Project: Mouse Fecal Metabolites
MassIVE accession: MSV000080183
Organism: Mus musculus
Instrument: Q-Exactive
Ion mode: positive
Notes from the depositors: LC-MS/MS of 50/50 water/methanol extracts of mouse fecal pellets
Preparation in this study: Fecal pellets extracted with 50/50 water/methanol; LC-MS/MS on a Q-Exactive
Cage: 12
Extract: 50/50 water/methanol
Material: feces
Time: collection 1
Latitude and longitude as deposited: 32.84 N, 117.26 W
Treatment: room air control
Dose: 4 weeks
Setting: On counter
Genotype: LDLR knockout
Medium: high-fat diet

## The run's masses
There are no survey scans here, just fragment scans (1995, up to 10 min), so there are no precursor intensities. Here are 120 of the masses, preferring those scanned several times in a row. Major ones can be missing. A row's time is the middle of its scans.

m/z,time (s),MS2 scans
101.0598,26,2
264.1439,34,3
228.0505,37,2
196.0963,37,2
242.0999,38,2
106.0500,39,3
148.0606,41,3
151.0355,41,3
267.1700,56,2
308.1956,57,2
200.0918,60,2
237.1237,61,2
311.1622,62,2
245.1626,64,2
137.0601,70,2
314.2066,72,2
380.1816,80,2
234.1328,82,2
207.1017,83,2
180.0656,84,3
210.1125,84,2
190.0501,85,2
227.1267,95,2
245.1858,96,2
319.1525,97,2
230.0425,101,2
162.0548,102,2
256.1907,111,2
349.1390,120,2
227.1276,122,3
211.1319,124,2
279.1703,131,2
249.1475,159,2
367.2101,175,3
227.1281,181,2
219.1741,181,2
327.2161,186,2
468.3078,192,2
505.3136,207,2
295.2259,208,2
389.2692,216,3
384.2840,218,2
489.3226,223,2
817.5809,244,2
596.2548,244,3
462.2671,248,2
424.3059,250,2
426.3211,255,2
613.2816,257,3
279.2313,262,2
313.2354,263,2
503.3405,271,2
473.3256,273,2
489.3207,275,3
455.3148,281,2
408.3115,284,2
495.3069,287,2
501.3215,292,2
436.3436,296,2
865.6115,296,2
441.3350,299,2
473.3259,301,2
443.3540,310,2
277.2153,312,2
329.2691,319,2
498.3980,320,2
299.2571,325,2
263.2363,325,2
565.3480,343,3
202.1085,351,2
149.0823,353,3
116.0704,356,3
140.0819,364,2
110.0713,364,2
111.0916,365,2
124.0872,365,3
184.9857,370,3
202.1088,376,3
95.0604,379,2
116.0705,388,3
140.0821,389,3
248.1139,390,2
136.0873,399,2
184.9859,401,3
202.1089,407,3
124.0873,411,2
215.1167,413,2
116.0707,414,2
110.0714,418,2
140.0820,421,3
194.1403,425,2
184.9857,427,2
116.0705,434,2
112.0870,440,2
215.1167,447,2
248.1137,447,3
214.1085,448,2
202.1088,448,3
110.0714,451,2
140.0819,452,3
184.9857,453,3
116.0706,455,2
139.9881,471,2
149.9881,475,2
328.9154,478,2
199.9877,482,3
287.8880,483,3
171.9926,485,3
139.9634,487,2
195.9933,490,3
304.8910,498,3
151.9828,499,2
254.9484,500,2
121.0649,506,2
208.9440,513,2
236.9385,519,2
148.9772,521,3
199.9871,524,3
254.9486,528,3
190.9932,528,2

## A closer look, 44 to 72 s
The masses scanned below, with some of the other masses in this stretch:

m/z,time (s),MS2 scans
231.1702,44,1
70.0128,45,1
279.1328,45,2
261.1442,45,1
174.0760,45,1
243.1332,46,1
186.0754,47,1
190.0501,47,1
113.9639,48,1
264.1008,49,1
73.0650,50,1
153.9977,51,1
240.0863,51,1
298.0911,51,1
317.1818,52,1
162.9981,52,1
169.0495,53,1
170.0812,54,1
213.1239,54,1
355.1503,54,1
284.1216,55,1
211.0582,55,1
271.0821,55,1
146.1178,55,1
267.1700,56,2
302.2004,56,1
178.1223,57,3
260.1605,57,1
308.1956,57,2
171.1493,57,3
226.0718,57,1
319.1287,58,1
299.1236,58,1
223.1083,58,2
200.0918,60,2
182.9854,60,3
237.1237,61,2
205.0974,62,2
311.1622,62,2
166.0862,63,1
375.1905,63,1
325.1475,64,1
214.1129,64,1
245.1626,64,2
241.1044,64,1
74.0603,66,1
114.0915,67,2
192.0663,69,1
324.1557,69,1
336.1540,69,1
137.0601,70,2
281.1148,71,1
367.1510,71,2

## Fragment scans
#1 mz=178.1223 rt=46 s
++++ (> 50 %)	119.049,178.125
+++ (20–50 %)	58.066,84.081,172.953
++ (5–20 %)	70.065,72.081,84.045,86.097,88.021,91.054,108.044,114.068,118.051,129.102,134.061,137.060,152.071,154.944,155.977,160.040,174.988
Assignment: Losses from the precursor: C3H9N to 119.049. Fragments with one fitting formula: 91.054 C7H7+, 86.097 C5H12N+, 84.081 C5H10N+, 84.045 C4H6NO+, 72.081 C4H10N+, 70.065 C4H8N+, 58.066 C3H8N+. Commonly read as 91.054 (benzyl or tropylium), 86.097 (leucine or isoleucine immonium), 84.081 (lysine or pipecolate immonium), though other structures fit.

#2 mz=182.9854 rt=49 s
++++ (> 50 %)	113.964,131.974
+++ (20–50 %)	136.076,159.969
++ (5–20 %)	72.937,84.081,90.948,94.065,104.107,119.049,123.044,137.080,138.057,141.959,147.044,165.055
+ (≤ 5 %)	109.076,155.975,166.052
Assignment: Likely iron adduct ion: FeC5H7N2O2+. (p = 0.77)

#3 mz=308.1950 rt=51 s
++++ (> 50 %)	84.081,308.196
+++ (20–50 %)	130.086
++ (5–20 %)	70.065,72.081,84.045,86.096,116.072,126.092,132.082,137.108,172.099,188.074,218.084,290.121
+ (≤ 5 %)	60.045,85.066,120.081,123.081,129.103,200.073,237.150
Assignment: Composition C16H26N3O3+; not identified further. (p = 1.00).
Ranked candidates for C16H25N3O3 [M+H]+: CC(=O)NC(CCCCn1c(C)nc2c1CCCC2)C(=O)O (in silico): 0.09 | CC(=O)NC(CCCCn1ccnc1C1CCCC1)C(=O)O (in silico): 0.04 | something else: 0.87
Fragment ions: 308.196 = C16H26N3O3+ precursor | 237.150 = C14H21O3+ loss of C2H5N3 | 137.108 = C8H13N2+ | 130.086 = C6H12NO2+ | 129.103 = C6H13N2O+ | 126.092 = C7H12NO+ | 123.081 = C8H11O+ | 120.081 = C8H10N+ | 116.072 = C5H10NO2+ | 86.096 = C5H12N+ | 85.066 = C5H9O+ | 84.081 = C5H10N+ | 84.045 = C4H6NO+ | 72.081 = C4H10N+ | 70.065 = C4H8N+ | 60.045 = C2H6NO+

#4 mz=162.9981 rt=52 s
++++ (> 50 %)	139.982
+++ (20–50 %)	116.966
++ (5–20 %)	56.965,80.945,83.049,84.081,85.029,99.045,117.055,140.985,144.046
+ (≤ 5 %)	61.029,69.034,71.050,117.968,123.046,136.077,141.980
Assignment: Likely inorganic or metal-containing ion. (p = 0.80)

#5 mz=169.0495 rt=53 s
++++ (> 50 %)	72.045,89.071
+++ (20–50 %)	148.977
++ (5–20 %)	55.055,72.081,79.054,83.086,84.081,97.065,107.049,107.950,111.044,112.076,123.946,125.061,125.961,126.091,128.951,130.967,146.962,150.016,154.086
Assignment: Fragments with one fitting formula: 125.061 C7H9O2+, 89.071 C3H9N2O+, 79.054 C6H7+, 55.055 C4H7+.

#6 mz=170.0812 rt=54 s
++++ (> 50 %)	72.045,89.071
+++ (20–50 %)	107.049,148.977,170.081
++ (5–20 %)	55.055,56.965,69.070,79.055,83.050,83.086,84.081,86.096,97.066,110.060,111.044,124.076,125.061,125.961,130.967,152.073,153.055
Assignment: Composition C8H12NO3+; not identified further.

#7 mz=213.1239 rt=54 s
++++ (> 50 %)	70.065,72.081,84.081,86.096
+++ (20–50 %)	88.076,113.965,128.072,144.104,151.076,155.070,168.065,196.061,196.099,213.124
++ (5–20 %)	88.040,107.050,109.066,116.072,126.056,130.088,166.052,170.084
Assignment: C10H17N2O3+; most likely C10H16N2O3 as [M+H]+. No structure assigned. A better scan would help confirm this. (p = 0.73).
Ranked candidates for C10H16N2O3 [M+H]+: Pro-Pro, O=C(O)C1CCCN1C(=O)C1CCCN1: 0.17 | something else: 0.83
Fragment ions: 213.124 = C10H17N2O3+ precursor | 168.065 = C8H10NO3+ loss of C2H7N | 155.070 = C8H11O3+ loss of C2H6N2 | 151.076 = C9H11O2+ loss of CH6N2O | 116.072 = C5H10NO2+ loss of C5H7NO | 109.066 = C7H9O+ | 107.050 = C7H7O+ | 88.076 = C4H10NO+ | 88.040 = C3H6NO2+ | 86.096 = C5H12N+ | 84.081 = C5H10N+ | 72.081 = C4H10N+ | 70.065 = C4H8N+

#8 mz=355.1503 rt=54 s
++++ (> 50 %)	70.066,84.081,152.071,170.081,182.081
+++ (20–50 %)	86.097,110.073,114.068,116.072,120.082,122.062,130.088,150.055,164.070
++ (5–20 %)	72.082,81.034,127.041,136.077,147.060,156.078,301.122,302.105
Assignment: Ion formula probably C16H23N2O7+. A better scan would help confirm this. (p = 0.80).
Fragment ions: 182.081 = C9H12NO3+ | 170.081 = C8H12NO3+ | 164.070 = C9H10NO2+ | 152.071 = C8H10NO2+ | 150.055 = C8H8NO2+ | 136.077 = C8H10NO+ | 120.082 = C8H10N+ | 86.097 = C5H12N+ | 84.081 = C5H10N+ | 81.034 = C5H5O+ | 72.082 = C4H10N+ | 70.066 = C4H8N+

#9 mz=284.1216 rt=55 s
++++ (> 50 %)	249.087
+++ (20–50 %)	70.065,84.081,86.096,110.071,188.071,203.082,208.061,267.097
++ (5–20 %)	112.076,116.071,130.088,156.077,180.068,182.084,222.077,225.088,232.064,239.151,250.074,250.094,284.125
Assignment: Likely calcium adduct ion: CaC9H26NO4S+. (p = 0.51)

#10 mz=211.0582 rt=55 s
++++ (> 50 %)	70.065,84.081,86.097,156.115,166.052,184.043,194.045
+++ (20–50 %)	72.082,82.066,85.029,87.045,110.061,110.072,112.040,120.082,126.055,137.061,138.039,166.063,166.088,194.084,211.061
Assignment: Fragments with one fitting formula: 87.045 C4H7O2+, 85.029 C4H5O2+.

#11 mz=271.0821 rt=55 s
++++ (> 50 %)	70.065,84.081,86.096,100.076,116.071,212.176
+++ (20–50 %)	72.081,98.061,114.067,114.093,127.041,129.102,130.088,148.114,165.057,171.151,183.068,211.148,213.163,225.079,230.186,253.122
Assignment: Fragments with one fitting formula: 116.071 C5H10NO2+, 98.061 C5H8NO+, 86.096 C5H12N+, 84.081 C5H10N+, 72.081 C4H10N+, 70.065 C4H8N+. Commonly read as 86.096 (leucine or isoleucine immonium), 84.081 (lysine or pipecolate immonium), 70.065 (proline immonium), though other structures fit.

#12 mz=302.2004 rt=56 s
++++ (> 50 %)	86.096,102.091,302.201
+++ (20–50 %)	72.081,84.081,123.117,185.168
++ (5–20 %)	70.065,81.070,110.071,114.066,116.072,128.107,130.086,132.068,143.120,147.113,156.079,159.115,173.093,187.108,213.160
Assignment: Fragments with one fitting formula: 123.117 C9H15+, 86.096 C5H12N+, 84.081 C5H10N+, 81.070 C6H9+, 72.081 C4H10N+, 70.065 C4H8N+. Commonly read as 86.096 (leucine or isoleucine immonium), 84.081 (lysine or pipecolate immonium), though other structures fit.

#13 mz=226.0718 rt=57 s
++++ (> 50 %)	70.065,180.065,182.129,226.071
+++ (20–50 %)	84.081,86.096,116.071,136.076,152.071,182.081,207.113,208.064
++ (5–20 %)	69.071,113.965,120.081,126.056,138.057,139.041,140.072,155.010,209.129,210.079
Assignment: C10H12NO5+; most likely C10H11NO5 as [M+H]+. No structure assigned.

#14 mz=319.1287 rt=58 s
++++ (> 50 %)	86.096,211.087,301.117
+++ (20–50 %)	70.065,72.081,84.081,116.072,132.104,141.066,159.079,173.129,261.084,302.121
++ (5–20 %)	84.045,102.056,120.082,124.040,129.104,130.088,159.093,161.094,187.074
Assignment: Likely metal adduct ion. (p = 0.55)

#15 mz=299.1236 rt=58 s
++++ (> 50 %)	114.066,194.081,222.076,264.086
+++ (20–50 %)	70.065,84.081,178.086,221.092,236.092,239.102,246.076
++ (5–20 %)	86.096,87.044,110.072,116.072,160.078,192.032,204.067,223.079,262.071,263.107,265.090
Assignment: Ion formula probably C13H19N2O6+. (p = 0.74).
Ranked candidates for C13H15NO6 [M+NH4]+: O=C(O)CCc1cc(O)c2n(c1=O)C(C(=O)O)CCC2: 0.16 | something else: 0.84
Fragment ions: 264.086 = C13H14NO5+ loss of H2O + NH3 | 246.076 = C13H12NO4+ loss of 2 H2O + NH3 | 239.102 = C11H15N2O4+ loss of C2H4O2 | 236.092 = C12H14NO4+ loss of CH5NO2 | 222.076 = C11H12NO4+ loss of C2H7NO2 | 221.092 = C11H13N2O3+ loss of C2H6O3 | 204.067 = C11H10NO3+ | 194.081 = C10H12NO3+ | 178.086 = C10H12NO2+ | 87.044 = C4H7O2+ | 86.096 = C5H12N+ | 84.081 = C5H10N+ | 70.065 = C4H8N+

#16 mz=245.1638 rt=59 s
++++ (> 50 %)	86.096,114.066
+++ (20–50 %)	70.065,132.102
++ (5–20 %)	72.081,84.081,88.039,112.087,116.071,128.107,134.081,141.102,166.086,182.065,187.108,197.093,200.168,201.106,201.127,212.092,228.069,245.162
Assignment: Fragments with one fitting formula: 86.096 C5H12N+, 84.081 C5H10N+, 72.081 C4H10N+, 70.065 C4H8N+. Commonly read as 86.096 (leucine or isoleucine immonium), 84.081 (lysine or pipecolate immonium), 70.065 (proline immonium), though other structures fit.

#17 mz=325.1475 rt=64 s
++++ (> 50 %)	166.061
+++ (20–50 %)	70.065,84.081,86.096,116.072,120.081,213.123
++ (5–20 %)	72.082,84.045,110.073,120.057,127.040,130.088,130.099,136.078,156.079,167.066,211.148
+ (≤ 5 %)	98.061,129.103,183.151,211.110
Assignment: Ion formula probably C14H21N4O5+. (p = 0.66).
Fragment ions: 213.123 = C10H17N2O3+ | 166.061 = C7H8N3O2+ | 129.103 = C6H13N2O+ | 120.081 = C8H10N+ | 98.061 = C5H8NO+ | 86.096 = C5H12N+ | 84.081 = C5H10N+ | 84.045 = C4H6NO+ | 72.082 = C4H10N+ | 70.065 = C4H8N+

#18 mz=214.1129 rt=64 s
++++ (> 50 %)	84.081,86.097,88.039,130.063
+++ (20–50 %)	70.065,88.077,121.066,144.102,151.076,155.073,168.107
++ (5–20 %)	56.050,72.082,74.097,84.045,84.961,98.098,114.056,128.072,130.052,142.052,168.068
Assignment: Losses from the precursor: CH2O2 to 168.107. Fragments with one fitting formula: 98.098 C6H12N+, 74.097 C4H12N+, 72.082 C4H10N+, 56.050 C3H6N+.

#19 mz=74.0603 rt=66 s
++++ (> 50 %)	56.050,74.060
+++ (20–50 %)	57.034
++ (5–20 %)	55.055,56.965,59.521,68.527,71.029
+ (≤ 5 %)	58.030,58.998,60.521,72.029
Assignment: C3H8NO+; most likely C3H7NO as [M+H]+. No structure assigned. (p = 0.98).
Ranked candidates for C3H7NO [M+H]+: Aminoacetone, CC(=O)CN: 0.26 | Propanamide, CCC(N)=O: 0.04 | 3-Aminopropanal, NCCC=O: 0.03 | something else: 0.67
Fragment ions: 74.060 = C3H8NO+ precursor | 58.030 = C2H4NO+ loss of CH4 | 57.034 = C3H5O+ loss of NH3 | 56.050 = C3H6N+ loss of H2O

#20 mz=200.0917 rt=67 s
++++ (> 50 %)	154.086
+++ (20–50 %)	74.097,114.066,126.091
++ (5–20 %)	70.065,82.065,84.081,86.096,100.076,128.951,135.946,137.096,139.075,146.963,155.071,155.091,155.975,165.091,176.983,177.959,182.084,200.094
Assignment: Composition C9H14NO4+; not identified further. (p = 1.00).
Ranked candidates for C9H13NO4 [M+H]+: 1-(2-oxopropanoyl)piperidine-2-carboxylic acid, CC(=O)C(=O)N1CCCCC1C(=O)O: 0.14 | something else: 0.86
Fragment ions: 200.094 = C9H14NO4+ precursor | 155.071 = C8H11O3+ loss of CH3NO | 154.086 = C8H12NO2+ loss of CH2O2 | 139.075 = C8H11O2+ loss of CH3NO2 | 126.091 = C7H12NO+ loss of C2H2O3 | 100.076 = C5H10NO+ | 86.096 = C5H12N+ | 84.081 = C5H10N+ | 82.065 = C5H8N+ | 70.065 = C4H8N+

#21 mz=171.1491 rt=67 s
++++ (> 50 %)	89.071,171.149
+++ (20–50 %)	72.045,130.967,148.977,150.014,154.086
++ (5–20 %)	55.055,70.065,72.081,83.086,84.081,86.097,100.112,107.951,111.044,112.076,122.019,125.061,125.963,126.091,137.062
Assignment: Tentatively 3-Cyclohexyl-1,1-dimethylurea, CN(C)C(=O)NC1CCCCC1 (C9H18N2O, [M+H]+). (p = 0.57).
Ranked candidates for C9H18N2O [M+H]+: 3-Cyclohexyl-1,1-dimethylurea, CN(C)C(=O)NC1CCCCC1: 0.57 | something else: 0.43
Fragment ions: 171.149 = C9H19N2O+ precursor | 126.091 = C7H12NO+ loss of C2H7N | 112.076 = C6H10NO+ loss of C3H9N | 100.112 = C6H14N+ loss of C3H5NO | 89.071 = C3H9N2O+ loss of C6H10 | 86.097 = C5H12N+ loss of C4H7NO | 84.081 = C5H10N+ loss of C4H9NO | 83.086 = C6H11+ loss of C3H8N2O | 72.081 = C4H10N+ loss of C5H9NO | 72.045 = C3H6NO+ loss of C6H13N | 70.065 = C4H8N+ | 55.055 = C4H7+

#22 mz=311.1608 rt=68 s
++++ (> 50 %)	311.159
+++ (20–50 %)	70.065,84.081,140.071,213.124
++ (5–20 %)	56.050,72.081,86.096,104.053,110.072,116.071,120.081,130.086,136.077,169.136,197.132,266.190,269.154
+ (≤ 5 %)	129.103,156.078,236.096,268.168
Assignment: Ion formula probably C15H23N2O5+. (p = 0.76).
Fragment ions: 311.159 = C15H23N2O5+ precursor | 213.124 = C10H17N2O3+ loss of C5H6O2 | 140.071 = C7H10NO2+ | 130.086 = C6H12NO2+ | 129.103 = C6H13N2O+ | 120.081 = C8H10N+ | 116.071 = C5H10NO2+ | 86.096 = C5H12N+ | 84.081 = C5H10N+ | 72.081 = C4H10N+ | 70.065 = C4H8N+ | 56.050 = C3H6N+

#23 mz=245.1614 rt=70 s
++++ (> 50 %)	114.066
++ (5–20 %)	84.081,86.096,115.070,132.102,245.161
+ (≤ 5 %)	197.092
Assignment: C10H21N4O3+; most likely C10H20N4O3 as [M+H]+. No structure assigned. (p = 0.97).
Ranked candidates for C10H20N4O3 [M+H]+: CCC(C)C(NC(=O)CN(C)C(=N)N)C(=O)O: 0.11 | CC(C)CC(NC(=O)CN(C)C(=N)N)C(=O)O: 0.10 | something else: 0.79
Fragment ions: 245.161 = C10H21N4O3+ precursor | 132.102 = C6H14NO2+ | 114.066 = C4H8N3O+ | 86.096 = C5H12N+ | 84.081 = C5H10N+

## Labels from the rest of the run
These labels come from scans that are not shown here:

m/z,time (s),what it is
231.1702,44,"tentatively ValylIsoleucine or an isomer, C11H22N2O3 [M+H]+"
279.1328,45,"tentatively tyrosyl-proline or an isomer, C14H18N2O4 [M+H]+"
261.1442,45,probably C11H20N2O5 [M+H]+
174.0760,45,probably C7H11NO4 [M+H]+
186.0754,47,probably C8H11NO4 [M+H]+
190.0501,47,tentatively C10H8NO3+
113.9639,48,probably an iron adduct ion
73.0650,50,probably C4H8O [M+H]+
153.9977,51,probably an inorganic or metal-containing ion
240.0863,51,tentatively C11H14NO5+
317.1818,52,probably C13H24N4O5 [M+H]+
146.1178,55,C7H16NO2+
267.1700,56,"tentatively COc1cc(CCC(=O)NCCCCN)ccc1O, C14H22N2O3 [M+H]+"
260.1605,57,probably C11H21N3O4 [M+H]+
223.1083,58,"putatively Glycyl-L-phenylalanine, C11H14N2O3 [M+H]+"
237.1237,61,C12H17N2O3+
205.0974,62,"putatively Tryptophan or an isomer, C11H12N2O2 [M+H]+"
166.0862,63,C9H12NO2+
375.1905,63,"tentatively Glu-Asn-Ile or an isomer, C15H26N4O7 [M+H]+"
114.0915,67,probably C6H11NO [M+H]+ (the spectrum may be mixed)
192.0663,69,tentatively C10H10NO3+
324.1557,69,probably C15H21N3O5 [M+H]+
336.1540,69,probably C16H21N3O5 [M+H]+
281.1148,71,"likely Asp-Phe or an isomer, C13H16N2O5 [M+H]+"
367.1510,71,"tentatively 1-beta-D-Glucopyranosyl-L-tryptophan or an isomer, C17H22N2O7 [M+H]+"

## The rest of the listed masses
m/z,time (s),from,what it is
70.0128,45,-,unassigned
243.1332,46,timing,probably [M+H-H2O]+ of the molecule that gives 261.1442 (C11H20N2O5)
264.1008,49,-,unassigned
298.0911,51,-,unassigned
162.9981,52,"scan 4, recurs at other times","probably an inorganic or metal-containing ion (perhaps background, or a peak's tail)"
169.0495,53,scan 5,unassigned
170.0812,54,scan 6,probably C8H12NO3+
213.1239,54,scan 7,probably C10H16N2O3 [M+H]+
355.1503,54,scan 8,tentatively C16H23N2O7+
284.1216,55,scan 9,probably a calcium adduct ion
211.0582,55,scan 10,unassigned
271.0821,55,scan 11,unassigned
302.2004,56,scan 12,unassigned
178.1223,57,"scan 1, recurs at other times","unassigned (perhaps background, or a peak's tail)"
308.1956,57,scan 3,C16H26N3O3+
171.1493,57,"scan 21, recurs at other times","tentatively 3-Cyclohexyl-1,1-dimethylurea, C9H18N2O [M+H]+ (perhaps background, or a peak's tail)"
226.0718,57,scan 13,probably C10H11NO5 [M+H]+
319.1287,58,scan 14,probably a metal adduct ion
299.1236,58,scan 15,tentatively C13H19N2O6+
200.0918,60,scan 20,C9H14NO4+
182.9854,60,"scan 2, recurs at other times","probably an iron adduct ion (perhaps background, or a peak's tail)"
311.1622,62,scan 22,tentatively C15H23N2O5+
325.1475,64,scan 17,tentatively C14H21N4O5+
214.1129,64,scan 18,unassigned
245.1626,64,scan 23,probably C10H20N4O3 [M+H]+
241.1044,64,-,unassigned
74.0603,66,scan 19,probably C3H7NO [M+H]+
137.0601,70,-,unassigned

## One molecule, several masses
- At 45 s, 2 masses probably come from one molecule, C11H20N2O5: 261.1442 [M+H]+ and 243.1332 [M+H-H2O]+.